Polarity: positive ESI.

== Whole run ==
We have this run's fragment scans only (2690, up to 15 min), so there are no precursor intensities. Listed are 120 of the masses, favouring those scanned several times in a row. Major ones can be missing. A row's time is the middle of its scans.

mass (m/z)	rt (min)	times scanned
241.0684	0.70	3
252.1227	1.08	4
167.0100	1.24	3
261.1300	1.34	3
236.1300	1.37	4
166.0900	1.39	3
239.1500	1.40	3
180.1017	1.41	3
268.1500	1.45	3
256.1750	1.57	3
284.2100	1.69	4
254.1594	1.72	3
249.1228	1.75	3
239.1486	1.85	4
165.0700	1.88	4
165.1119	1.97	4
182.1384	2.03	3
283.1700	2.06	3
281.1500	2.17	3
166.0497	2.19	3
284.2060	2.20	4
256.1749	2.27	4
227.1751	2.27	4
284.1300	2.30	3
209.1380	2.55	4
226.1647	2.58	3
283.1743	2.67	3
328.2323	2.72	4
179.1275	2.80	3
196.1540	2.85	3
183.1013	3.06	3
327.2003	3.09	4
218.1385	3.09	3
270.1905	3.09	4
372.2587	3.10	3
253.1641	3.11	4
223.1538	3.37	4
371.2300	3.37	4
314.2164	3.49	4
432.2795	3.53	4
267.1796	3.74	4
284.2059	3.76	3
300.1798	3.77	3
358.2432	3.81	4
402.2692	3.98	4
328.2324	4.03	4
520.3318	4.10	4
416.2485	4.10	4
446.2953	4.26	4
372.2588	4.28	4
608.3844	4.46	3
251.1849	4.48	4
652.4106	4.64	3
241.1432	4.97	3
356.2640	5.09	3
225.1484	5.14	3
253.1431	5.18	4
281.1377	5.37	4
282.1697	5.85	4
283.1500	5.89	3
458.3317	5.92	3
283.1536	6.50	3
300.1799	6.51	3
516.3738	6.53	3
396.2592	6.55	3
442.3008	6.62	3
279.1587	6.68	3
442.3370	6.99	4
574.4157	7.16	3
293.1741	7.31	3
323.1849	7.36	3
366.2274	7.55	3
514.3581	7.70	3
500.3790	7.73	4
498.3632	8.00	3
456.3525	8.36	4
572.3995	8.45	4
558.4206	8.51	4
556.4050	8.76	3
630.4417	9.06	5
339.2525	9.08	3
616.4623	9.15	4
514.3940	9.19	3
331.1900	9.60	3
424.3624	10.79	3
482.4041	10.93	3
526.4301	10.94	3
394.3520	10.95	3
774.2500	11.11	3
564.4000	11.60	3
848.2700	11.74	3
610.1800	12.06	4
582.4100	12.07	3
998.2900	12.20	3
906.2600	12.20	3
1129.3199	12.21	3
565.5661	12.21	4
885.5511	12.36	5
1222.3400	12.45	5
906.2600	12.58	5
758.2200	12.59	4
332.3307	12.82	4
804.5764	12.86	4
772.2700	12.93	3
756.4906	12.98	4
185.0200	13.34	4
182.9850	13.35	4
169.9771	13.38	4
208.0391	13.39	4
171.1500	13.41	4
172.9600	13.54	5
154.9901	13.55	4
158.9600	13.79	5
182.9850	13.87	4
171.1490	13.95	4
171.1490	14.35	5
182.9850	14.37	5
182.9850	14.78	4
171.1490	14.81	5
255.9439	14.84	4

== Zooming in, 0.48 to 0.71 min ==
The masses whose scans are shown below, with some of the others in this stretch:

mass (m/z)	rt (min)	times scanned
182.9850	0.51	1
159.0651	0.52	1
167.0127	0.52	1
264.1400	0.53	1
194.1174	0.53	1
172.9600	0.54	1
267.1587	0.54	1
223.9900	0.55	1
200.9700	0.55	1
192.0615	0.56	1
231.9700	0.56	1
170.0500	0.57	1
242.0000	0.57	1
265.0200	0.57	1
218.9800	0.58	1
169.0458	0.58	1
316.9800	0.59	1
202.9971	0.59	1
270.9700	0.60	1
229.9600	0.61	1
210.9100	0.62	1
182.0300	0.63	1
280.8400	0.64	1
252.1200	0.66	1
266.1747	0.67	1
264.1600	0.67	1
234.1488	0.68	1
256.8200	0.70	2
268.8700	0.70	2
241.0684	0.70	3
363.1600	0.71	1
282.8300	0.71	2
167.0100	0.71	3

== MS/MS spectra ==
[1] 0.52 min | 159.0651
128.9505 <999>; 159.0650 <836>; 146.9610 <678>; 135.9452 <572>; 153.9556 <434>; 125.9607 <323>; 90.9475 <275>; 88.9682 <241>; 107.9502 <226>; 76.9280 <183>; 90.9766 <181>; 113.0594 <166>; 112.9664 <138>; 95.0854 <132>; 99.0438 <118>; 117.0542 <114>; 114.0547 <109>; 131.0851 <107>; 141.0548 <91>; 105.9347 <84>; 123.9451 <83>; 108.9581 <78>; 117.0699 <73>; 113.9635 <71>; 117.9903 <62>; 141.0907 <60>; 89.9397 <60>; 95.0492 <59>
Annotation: Likely inorganic or metal-containing ion.

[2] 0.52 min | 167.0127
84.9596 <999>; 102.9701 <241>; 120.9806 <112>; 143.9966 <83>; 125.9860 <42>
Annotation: Likely inorganic or metal-containing ion.

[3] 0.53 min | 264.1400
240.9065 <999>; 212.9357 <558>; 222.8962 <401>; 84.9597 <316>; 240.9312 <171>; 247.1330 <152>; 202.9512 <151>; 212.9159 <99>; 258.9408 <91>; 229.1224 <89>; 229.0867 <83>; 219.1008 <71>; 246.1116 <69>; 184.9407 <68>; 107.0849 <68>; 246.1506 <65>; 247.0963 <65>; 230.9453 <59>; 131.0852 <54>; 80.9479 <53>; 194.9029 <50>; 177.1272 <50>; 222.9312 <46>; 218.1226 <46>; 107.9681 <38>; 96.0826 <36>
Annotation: By mass alone: 131.0852 C10H11+, 107.0849 C8H11+.

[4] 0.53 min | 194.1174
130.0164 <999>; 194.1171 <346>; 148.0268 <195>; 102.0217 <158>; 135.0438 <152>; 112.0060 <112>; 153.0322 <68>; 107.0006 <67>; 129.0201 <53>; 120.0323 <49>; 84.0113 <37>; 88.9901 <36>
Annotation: Ion formula probably C11H16NO2+. Some main peaks are unassigned, so the spectrum may be mixed.

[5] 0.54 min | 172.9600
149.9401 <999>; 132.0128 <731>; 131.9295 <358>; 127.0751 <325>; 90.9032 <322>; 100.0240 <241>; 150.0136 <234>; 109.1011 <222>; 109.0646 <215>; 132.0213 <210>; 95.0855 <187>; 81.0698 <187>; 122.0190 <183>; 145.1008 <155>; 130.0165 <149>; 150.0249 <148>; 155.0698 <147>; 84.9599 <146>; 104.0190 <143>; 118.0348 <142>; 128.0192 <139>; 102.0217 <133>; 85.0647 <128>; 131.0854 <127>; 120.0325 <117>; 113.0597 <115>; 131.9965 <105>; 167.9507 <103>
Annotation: Likely inorganic or metal-containing ion. A better scan would help confirm this.

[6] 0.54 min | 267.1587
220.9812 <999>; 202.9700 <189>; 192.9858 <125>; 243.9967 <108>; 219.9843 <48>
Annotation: Ion formula probably C15H23O4+. Some main peaks are unassigned, so the spectrum may be mixed.

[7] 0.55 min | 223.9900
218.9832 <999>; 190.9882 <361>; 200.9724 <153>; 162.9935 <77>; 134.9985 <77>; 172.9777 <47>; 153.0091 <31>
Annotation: Likely metal adduct ion.

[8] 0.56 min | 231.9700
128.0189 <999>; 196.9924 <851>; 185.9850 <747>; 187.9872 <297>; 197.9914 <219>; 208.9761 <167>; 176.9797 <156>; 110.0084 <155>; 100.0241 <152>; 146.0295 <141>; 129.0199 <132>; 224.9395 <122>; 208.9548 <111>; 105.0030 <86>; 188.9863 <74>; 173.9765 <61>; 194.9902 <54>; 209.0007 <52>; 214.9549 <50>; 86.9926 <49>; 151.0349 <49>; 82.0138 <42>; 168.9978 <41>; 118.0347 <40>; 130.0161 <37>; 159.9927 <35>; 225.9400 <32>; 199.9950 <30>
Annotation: Likely inorganic or metal-containing ion. A better scan would help confirm this.

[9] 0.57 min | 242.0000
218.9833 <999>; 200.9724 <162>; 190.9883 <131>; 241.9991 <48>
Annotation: Likely inorganic or metal-containing ion.

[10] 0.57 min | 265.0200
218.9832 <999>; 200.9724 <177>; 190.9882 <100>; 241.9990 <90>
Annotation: Likely inorganic or metal-containing ion.

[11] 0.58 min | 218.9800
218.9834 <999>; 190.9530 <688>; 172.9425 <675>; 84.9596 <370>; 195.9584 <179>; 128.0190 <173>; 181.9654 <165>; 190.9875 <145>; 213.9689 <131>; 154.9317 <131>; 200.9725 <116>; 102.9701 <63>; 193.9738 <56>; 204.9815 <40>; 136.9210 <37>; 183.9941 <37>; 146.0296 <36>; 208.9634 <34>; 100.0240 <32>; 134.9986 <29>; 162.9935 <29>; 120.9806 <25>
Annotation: Likely inorganic or metal-containing ion.

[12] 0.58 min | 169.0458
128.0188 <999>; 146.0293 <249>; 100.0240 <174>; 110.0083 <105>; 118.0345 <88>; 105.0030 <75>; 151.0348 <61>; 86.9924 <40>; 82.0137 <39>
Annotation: Reads as magnesium adduct ion (MgC5H9N2O3+).

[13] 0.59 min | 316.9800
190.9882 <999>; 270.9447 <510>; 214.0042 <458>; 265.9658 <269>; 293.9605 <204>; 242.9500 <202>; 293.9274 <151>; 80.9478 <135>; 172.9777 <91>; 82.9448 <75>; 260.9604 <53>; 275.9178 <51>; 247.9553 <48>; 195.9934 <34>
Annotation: Likely inorganic or metal-containing ion.

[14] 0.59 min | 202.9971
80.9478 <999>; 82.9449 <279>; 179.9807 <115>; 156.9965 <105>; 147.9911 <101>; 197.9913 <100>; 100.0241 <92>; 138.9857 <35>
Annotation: Likely inorganic or metal-containing ion. A better scan would help confirm this.

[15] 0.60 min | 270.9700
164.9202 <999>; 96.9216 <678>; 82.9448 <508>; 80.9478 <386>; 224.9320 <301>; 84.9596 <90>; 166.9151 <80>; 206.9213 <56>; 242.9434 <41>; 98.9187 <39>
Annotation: Likely inorganic or metal-containing ion.

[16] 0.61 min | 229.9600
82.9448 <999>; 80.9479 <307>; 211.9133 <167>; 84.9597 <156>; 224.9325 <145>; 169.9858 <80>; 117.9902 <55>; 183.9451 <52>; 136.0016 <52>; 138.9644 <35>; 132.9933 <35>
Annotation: Likely inorganic or metal-containing ion.

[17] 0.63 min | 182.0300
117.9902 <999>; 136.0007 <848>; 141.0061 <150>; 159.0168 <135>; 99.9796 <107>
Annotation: Formula candidates: C5H12NO2S2+ 0.39.

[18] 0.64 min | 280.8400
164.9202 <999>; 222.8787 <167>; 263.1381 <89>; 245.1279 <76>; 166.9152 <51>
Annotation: Likely inorganic or metal-containing ion.

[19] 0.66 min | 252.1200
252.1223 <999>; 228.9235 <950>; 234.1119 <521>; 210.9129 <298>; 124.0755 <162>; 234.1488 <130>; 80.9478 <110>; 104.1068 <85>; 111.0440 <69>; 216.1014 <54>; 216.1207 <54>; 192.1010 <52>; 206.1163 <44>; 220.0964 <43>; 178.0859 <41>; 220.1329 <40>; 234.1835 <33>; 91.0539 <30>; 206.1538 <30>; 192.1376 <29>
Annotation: Ion formula probably C13H18NO4+.

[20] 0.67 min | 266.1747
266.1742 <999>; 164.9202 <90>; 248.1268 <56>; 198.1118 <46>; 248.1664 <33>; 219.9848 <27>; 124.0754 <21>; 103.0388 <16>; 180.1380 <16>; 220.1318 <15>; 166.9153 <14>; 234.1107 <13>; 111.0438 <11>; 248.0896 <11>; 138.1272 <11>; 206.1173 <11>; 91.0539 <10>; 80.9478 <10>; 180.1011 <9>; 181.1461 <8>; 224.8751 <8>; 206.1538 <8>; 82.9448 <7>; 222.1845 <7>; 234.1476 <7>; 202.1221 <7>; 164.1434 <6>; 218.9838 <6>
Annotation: Ion formula C15H24NO3+; adduct and structure open. A better scan would help confirm this.

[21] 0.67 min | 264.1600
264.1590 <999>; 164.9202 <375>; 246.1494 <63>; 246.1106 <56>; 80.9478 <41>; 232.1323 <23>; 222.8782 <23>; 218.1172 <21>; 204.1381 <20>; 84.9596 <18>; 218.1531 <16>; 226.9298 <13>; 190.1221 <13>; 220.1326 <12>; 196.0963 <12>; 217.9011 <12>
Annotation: Ion formula probably C15H22NO3+. A better scan would help confirm this.

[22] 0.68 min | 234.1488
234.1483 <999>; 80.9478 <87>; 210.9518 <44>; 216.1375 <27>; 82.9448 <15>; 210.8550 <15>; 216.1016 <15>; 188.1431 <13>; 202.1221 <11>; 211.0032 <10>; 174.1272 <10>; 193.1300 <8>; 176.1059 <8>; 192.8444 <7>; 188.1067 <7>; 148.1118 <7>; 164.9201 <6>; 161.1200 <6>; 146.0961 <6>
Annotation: Ion formula C14H20NO2+; adduct and structure open. A better scan would help confirm this.

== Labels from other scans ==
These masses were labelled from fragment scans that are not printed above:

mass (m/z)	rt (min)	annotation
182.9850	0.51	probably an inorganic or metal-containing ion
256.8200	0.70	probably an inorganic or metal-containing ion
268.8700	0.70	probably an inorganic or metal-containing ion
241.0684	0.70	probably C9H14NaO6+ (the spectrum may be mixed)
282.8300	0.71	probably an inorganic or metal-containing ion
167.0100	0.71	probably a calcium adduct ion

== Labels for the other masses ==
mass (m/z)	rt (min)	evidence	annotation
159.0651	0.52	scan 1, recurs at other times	probably an inorganic or metal-containing ion (perhaps background, or a peak's tail)
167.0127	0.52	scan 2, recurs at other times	probably an inorganic or metal-containing ion (perhaps background, or a peak's tail)
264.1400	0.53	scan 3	unassigned
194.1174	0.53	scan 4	tentatively C11H16NO2+ (the spectrum may be mixed)
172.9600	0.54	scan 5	probably an inorganic or metal-containing ion
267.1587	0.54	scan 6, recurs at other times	tentatively C15H23O4+ (the spectrum may be mixed) (perhaps background, or a peak's tail)
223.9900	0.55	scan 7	probably a metal adduct ion
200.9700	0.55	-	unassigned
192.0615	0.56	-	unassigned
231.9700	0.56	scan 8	probably an inorganic or metal-containing ion
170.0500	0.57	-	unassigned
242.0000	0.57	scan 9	probably an inorganic or metal-containing ion
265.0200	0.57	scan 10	probably an inorganic or metal-containing ion
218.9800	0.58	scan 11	probably an inorganic or metal-containing ion
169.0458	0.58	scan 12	probably a magnesium adduct ion
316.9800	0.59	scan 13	probably an inorganic or metal-containing ion
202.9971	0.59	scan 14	probably an inorganic or metal-containing ion
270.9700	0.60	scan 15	probably an inorganic or metal-containing ion
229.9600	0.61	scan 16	probably an inorganic or metal-containing ion
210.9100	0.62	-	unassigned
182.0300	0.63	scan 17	unassigned
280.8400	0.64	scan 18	probably an inorganic or metal-containing ion
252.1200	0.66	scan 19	tentatively C13H18NO4+
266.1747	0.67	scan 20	probably C15H24NO3+
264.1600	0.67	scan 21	tentatively C15H22NO3+
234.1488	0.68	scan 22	probably C14H20NO2+
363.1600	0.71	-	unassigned